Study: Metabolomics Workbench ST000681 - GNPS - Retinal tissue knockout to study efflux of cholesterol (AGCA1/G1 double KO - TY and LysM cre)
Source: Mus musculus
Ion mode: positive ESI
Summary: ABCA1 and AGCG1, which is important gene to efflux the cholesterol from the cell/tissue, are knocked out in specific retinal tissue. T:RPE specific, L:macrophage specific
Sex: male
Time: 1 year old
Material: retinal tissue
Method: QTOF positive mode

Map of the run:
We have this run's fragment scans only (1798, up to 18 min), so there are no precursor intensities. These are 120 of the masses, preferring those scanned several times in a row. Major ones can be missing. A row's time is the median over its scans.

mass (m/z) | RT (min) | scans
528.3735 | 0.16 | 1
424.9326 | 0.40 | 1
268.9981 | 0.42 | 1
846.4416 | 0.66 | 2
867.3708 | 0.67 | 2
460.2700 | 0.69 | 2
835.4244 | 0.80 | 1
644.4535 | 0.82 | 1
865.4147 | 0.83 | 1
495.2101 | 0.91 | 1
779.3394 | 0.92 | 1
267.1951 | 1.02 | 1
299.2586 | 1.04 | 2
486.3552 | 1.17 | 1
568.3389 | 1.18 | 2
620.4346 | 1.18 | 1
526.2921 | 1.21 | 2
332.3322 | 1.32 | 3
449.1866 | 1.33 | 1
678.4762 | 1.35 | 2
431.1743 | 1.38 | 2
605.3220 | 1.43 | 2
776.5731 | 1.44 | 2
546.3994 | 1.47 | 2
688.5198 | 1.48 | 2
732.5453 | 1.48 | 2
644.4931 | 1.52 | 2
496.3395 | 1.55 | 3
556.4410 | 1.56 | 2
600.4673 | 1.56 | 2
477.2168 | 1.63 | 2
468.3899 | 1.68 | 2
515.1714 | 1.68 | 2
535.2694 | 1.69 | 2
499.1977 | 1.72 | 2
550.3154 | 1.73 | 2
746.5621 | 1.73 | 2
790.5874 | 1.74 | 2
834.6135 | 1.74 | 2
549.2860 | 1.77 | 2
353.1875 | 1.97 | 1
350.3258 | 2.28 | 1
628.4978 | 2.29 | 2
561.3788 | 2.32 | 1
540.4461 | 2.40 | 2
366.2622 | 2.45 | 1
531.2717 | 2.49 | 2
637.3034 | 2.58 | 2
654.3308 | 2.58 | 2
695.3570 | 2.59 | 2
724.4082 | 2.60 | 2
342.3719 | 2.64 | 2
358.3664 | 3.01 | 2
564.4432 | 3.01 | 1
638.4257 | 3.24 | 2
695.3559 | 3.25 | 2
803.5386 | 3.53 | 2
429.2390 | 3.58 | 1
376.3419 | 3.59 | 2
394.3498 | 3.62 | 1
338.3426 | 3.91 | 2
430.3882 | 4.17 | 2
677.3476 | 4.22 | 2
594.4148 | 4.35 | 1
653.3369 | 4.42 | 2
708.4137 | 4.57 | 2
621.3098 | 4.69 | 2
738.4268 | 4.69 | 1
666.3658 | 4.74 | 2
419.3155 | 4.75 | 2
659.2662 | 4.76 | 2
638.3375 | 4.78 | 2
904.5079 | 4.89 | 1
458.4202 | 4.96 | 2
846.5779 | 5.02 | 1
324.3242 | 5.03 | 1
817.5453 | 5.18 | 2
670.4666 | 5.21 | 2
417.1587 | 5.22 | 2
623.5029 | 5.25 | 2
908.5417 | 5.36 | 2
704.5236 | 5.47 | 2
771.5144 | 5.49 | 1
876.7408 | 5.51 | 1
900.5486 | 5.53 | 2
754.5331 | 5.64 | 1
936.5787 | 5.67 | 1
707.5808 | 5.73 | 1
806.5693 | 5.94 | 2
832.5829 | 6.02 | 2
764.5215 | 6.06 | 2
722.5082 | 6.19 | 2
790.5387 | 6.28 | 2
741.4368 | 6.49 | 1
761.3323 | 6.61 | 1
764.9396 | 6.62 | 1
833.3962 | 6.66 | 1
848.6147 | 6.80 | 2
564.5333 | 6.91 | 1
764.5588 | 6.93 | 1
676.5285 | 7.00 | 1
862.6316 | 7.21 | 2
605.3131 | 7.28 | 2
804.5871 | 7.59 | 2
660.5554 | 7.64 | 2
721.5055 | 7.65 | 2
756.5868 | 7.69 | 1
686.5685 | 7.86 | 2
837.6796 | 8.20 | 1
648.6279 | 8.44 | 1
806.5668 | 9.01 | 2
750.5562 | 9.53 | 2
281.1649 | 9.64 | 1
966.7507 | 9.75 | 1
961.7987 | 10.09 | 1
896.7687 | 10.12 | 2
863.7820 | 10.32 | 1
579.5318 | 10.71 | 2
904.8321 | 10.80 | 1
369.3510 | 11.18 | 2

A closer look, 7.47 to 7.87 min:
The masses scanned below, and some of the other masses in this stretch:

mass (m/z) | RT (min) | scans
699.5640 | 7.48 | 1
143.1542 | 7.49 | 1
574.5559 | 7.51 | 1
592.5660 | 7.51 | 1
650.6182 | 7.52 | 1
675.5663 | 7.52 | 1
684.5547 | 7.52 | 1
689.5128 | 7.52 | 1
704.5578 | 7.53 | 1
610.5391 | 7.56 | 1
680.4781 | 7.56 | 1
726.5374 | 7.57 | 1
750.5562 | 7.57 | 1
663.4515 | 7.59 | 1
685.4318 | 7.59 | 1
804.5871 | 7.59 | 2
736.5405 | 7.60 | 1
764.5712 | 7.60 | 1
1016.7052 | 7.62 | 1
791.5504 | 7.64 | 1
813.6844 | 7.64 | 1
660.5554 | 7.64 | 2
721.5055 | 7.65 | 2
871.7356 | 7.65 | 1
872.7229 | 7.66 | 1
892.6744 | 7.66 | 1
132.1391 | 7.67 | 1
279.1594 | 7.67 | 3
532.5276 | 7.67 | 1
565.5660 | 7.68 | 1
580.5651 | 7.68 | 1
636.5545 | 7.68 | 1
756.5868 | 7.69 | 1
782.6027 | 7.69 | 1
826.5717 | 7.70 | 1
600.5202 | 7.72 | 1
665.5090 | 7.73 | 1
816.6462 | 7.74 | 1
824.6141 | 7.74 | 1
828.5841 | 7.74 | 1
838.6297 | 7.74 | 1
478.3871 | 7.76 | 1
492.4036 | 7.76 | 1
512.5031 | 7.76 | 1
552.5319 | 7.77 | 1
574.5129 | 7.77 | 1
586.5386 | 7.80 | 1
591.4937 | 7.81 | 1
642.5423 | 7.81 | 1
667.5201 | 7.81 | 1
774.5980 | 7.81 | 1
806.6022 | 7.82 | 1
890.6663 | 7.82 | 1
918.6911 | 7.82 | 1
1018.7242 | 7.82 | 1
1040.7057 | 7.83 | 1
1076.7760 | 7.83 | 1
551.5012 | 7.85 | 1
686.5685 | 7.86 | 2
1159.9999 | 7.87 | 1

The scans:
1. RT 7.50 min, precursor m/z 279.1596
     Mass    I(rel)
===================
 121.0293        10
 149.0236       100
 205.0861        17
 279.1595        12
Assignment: C16H23O4+; most likely C16H22O4 as [M+H]+. No structure assigned. Likely class: Benzene and substituted derivatives.
Peak formulas, by exact mass: m/z 121.0293 C7H5O2+; m/z 149.0236 C8H5O3+; m/z 205.0861 C12H13O3+ loss of C4H10O; m/z 279.1595 C16H23O4+ (precursor)

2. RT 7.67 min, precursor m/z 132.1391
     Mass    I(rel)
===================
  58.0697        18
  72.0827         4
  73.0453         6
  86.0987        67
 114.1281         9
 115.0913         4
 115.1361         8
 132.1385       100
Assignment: Neutral losses: H2O to 114.1281, C2H6O to 86.0987. Small ions: 114.1281 C7H16N+.

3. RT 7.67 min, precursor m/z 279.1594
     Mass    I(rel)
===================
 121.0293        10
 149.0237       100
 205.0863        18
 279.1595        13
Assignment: C16H23O4+; most likely C16H22O4 as [M+H]+. No structure assigned. Likely class: Benzene and substituted derivatives.
Peak formulas, by exact mass: m/z 121.0293 C7H5O2+; m/z 149.0237 C8H5O3+; m/z 205.0863 C12H13O3+ loss of C4H10O; m/z 279.1595 C16H23O4+ (precursor)
Structure candidates for C16H22O4 [M+H]+, most likely first: Octyl hydrogen phthalate, CCCCCCCCOC(=O)c1ccccc1C(=O)O: 47%; Dibutyl phthalate, CCCCOC(=O)c1ccccc1C(=O)OCCCC: 9%; Diisobutyl phthalate, CC(C)COC(=O)c1ccccc1C(=O)OCC(C)C: 3%; Butyl isobutyl phthalate, CCCCOC(=O)c1ccccc1C(=O)OCC(C)C: 3%; not listed: 38%

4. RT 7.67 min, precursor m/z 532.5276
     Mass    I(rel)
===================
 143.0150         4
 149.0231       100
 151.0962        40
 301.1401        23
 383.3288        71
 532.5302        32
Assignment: Tentative composition C32H70NO4+. This scan alone may not settle the call.

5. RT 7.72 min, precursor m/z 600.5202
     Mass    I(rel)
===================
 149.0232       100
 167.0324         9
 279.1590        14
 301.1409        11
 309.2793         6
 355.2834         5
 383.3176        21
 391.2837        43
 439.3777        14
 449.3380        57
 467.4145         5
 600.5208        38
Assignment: [M+NH4]+ of TG 32:0, C35H66O6 (rule-based lipid annotation). Sum composition; the individual chains are not resolved.
Peak formulas, by exact mass: m/z 149.0232 C8H5O3+; m/z 279.1590 C16H23O4+; m/z 309.2793 C20H37O2+; m/z 355.2834 C21H39O4+; m/z 383.3176 C23H43O4+; m/z 439.3777 C27H51O4+; m/z 600.5208 C35H70NO6+ (precursor)

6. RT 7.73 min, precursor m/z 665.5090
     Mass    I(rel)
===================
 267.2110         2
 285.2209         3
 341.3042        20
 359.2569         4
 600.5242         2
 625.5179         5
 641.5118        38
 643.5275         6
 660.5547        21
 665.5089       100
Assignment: Ion formula C41H70NaO5+; adduct and structure open. Another ion of the same compound would help confirm this.

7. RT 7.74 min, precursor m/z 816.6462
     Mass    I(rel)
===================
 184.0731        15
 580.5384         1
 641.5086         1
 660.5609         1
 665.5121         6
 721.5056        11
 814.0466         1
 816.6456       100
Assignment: Fragments are those of a phosphatidylcholine. Mass fits PC 38:1, C46H90NO8P, as [M+H]+.
Peak formulas, by exact mass: m/z 184.0731 C5H15NO4P+; m/z 641.5086 C34H74O8P+; m/z 665.5121 C36H74O8P+; m/z 816.6456 C46H91NO8P+ (precursor)

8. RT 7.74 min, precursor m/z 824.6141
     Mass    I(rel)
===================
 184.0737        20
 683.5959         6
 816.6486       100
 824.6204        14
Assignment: Tentative composition C47H87NO8P+. Much of the strong signal is not assigned to this ion.

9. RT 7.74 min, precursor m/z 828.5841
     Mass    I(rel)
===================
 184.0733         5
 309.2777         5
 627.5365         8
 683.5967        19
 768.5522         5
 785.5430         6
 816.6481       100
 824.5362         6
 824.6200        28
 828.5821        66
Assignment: Ion formula C47H84NNaO7P+; adduct and structure open. Another ion of the same compound would help confirm this. Much of the strong signal is not assigned to this ion.

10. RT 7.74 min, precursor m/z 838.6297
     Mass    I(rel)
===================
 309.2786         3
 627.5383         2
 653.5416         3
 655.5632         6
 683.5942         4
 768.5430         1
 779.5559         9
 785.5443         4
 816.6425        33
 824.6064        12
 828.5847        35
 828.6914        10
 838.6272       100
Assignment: Comes out with scan 7, and the two masses fit one molecule, C46H90NO8P, as [M+H]+ there and [M+Na]+ here. So this ion is probably C46H90NNaO8P+.

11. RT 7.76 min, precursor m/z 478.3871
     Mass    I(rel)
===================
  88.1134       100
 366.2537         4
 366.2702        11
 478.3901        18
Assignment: Tentative composition C29H52NO4+. This scan alone may not settle the call.
Peak formulas, by exact mass: m/z 88.1134 C5H14N+; m/z 478.3901 C29H52NO4+ (precursor)

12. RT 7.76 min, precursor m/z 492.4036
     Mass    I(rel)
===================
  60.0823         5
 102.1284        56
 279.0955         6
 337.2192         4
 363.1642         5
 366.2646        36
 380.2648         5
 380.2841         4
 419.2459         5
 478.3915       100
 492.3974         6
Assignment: Tentative formulas, best first: C30H54NO4+, score 0.65. The first would be C30H53NO4 as [M+H]+. Assuming C30H54NO4+: fragments: 478.3915 C29H52NO4+, 366.2646 C21H36NO4+, 102.1284 C6H16N+.

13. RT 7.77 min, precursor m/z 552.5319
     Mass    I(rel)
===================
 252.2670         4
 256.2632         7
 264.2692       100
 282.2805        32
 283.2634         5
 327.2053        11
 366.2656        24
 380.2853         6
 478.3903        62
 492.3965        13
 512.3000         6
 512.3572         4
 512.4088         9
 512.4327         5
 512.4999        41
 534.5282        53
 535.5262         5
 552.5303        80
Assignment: ceramide; Cer 18:1;O2/17:0; C35H69NO3; [M+H]+. Double-bond positions are not determined.
Peak formulas, by exact mass: m/z 256.2632 C16H34NO+; m/z 264.2692 C18H34N+; m/z 282.2805 C18H36NO+; m/z 283.2634 C18H35O2+; m/z 534.5282 C35H68NO2+ loss of H2O; m/z 552.5303 C35H70NO3+ (precursor)

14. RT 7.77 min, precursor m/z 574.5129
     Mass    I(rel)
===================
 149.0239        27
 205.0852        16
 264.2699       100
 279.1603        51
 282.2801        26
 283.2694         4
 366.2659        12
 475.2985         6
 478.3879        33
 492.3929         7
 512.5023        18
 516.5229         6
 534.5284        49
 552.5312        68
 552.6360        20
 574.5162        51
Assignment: Appears at about the same time as scan 13, and together they fit one molecule, C35H69NO3, as [M+H]+ there and [M+Na]+ here. That would make the ion C35H69NNaO3+.

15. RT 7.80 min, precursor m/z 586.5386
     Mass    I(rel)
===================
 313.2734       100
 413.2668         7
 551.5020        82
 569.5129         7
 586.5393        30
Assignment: Lipid: DG 16:0_16:0 (C35H68O5, [M+NH4]+).
Peak formulas, by exact mass: m/z 313.2734 C19H37O3+; m/z 551.5020 C35H67O4+ loss of H2O + NH3; m/z 569.5129 C35H69O5+ loss of NH3; m/z 586.5393 C35H72NO5+ (precursor)

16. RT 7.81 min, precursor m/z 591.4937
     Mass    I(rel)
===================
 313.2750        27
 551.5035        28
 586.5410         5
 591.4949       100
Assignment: Elutes with scan 15, and the two masses fit one molecule, C35H68O5, as [M+NH4]+ there and [M+Na]+ here. So this ion is probably C35H68NaO5+.
Peak formulas, by exact mass: m/z 313.2750 C19H37O3+; m/z 591.4949 C35H68NaO5+ (precursor)

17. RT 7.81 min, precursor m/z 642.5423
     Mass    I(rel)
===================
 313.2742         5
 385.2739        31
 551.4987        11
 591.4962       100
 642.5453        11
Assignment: Tentative composition C41H72NO4+.

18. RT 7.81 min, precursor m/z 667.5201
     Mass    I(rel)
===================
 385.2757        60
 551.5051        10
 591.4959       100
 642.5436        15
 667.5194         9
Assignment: Tentative composition C41H72NaO5+. Another ion of the same compound would help confirm this.
Peak formulas, by exact mass: m/z 385.2757 C25H37O3+

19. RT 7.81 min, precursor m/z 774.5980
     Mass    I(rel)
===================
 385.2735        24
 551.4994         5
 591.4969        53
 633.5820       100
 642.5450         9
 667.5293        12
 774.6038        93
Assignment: phosphatidylethanolamine; PE 38:1; C43H84NO8P; [M+H]+.
Peak formulas, by exact mass: m/z 591.4969 C37H67O5+; m/z 633.5820 C41H77O4+; m/z 642.5450 C41H72NO4+; m/z 667.5293 C36H76O8P+; m/z 774.6038 C43H85NO8P+ (precursor)

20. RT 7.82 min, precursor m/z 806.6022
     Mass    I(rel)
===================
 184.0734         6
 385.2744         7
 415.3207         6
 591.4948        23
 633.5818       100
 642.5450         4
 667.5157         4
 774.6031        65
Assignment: Tentative composition C47H85NO7P+.
Peak formulas, by exact mass: m/z 184.0734 C5H15NO4P+; m/z 415.3207 C27H43O3+; m/z 591.4948 C37H68O3P+; m/z 633.5818 C41H77O4+; m/z 642.5450 C41H72NO4+

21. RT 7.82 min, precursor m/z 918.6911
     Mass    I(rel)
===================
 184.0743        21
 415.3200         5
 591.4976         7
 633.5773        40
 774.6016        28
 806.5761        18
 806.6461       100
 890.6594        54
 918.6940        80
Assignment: A weak lead: PC 46:6, C54H96NO8P, [M+H]+.
Peak formulas, by exact mass: m/z 184.0743 C5H15NO4P+; m/z 415.3200 C27H43O3+; m/z 591.4976 C37H67O5+; m/z 774.6016 C43H85NO8P+; m/z 806.5761 C46H81NO8P+; m/z 890.6594 C52H93NO8P+ loss of C2H4; m/z 918.6940 C54H97NO8P+ (precursor)

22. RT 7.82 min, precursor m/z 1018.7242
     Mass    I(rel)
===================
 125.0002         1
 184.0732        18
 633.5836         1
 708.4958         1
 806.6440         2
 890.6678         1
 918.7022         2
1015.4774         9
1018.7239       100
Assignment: Probably PC 54:12, C62H100NO8P, as [M+H]+.
Peak formulas, by exact mass: m/z 125.0002 C2H6O4P+; m/z 184.0732 C5H15NO4P+; m/z 633.5836 C41H77O4+; m/z 1018.7239 C62H101NO8P+ (precursor)

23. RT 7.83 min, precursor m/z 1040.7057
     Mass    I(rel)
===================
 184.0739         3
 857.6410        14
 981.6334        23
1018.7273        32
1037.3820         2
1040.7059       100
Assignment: Appears at about the same time as scan 22, and together they fit one molecule, C62H100NO8P, as [M+H]+ there and [M+Na]+ here. That would make the ion C62H100NNaO8P+.
Peak formulas, by exact mass: m/z 981.6334 C59H91NaO8P+ loss of C3H9N; m/z 1040.7059 C62H100NNaO8P+ (precursor)

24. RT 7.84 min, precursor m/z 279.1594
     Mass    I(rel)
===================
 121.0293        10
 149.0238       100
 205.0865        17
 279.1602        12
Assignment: C16H23O4+; most likely C16H22O4 as [M+H]+. No structure assigned. Likely class: Benzene and substituted derivatives.
Peak formulas, by exact mass: m/z 121.0293 C7H5O2+; m/z 149.0238 C8H5O3+; m/z 205.0865 C12H13O3+ loss of C4H10O; m/z 279.1602 C16H23O4+ (precursor)

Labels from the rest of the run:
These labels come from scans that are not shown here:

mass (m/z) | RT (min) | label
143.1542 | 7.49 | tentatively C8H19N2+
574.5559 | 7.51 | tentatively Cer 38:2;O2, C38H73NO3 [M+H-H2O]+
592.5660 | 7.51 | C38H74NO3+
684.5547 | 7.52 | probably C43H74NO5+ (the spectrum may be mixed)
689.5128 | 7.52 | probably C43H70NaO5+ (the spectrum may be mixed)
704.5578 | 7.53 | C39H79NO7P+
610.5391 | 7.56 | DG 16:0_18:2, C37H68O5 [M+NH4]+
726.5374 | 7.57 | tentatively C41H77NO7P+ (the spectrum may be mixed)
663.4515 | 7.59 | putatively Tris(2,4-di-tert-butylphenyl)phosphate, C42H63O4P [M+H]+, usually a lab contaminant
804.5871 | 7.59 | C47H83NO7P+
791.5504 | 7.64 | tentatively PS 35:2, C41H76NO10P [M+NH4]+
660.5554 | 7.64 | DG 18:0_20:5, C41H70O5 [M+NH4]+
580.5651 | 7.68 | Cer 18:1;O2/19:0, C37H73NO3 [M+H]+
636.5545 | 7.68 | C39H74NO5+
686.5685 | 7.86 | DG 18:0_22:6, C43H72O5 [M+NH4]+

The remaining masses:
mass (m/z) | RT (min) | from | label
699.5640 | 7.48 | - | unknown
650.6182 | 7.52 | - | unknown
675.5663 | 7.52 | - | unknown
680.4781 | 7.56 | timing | probably [M+NH4]+ of the molecule that gives 663.4515 (putatively Tris(2,4-di-tert-butylphenyl)phosphate), usually a lab contaminant
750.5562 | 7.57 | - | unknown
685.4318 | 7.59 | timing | probably [M+Na]+ of the molecule that gives 663.4515 (putatively Tris(2,4-di-tert-butylphenyl)phosphate), usually a lab contaminant
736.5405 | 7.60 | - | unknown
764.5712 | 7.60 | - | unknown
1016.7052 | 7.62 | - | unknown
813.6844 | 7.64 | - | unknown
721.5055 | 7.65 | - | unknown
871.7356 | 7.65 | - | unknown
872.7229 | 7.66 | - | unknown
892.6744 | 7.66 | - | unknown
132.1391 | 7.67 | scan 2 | unknown
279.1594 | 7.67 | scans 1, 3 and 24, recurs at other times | probably C16H22O4 [M+H]+ (perhaps background, or a peak's tail)
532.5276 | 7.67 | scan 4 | tentatively C32H70NO4+
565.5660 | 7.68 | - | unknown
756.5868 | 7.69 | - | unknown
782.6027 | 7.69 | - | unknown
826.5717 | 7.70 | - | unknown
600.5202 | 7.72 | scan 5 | TG 32:0, C35H66O6 [M+NH4]+
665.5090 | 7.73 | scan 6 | probably C41H70NaO5+
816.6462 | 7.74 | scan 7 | PC 38:1, C46H90NO8P [M+H]+
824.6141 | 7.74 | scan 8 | tentatively C47H87NO8P+ (the spectrum may be mixed)
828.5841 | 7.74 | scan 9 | probably C47H84NNaO7P+ (the spectrum may be mixed)
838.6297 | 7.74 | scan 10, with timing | probably [M+Na]+ of the molecule that gives 816.6462 (PC 38:1)
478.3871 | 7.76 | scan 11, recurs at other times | tentatively C29H52NO4+ (perhaps background, or a peak's tail)
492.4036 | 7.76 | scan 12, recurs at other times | unknown (perhaps background, or a peak's tail)
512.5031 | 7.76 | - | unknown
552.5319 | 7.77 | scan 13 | Cer 18:1;O2/17:0, C35H69NO3 [M+H]+
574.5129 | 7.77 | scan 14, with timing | probably [M+Na]+ of the molecule that gives 552.5319 (Cer 18:1;O2/17:0)
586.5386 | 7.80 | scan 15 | DG 16:0_16:0, C35H68O5 [M+NH4]+
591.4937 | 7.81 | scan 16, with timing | probably [M+Na]+ of the molecule that gives 586.5386 (DG 16:0_16:0)
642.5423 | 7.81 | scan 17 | tentatively C41H72NO4+
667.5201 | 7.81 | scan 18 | tentatively C41H72NaO5+
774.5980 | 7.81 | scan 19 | PE 38:1, C43H84NO8P [M+H]+
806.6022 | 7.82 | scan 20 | tentatively C47H85NO7P+
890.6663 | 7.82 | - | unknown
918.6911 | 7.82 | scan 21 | tentatively PC 46:6, C54H96NO8P [M+H]+
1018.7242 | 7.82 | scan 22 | likely PC 54:12, C62H100NO8P [M+H]+
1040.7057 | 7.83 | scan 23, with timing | probably [M+Na]+ of the molecule that gives 1018.7242 (likely PC 54:12)
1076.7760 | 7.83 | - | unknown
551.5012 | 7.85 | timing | probably [M+H-H2O]+ of the molecule that gives 586.5386 (DG 16:0_16:0)
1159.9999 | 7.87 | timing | probably [2M+Na]+ of the molecule that gives 586.5386 (DG 16:0_16:0)

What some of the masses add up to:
- At 7.59 min, 3 masses probably come from one molecule, putatively Tris(2,4-di-tert-butylphenyl)phosphate (C42H63O4P), usually a lab contaminant: 663.4515 [M+H]+, 685.4318 [M+Na]+ and 680.4781 [M+NH4]+.
- At 7.74 min, 2 masses probably come from one molecule, PC 38:1 (C46H90NO8P): 816.6462 [M+H]+ and 838.6297 [M+Na]+.
- At 7.77 min, 2 masses probably come from one molecule, Cer 18:1;O2/17:0 (C35H69NO3): 552.5319 [M+H]+ and 574.5129 [M+Na]+.
- At 7.80 min, 4 masses probably come from one molecule, DG 16:0_16:0 (C35H68O5): 586.5386 [M+NH4]+, 591.4937 [M+Na]+, 551.5012 [M+H-H2O]+ and 1159.9999 [2M+Na]+.
- At 7.82 min, 2 masses probably come from one molecule, likely PC 54:12 (C62H100NO8P): 1018.7242 [M+H]+ and 1040.7057 [M+Na]+.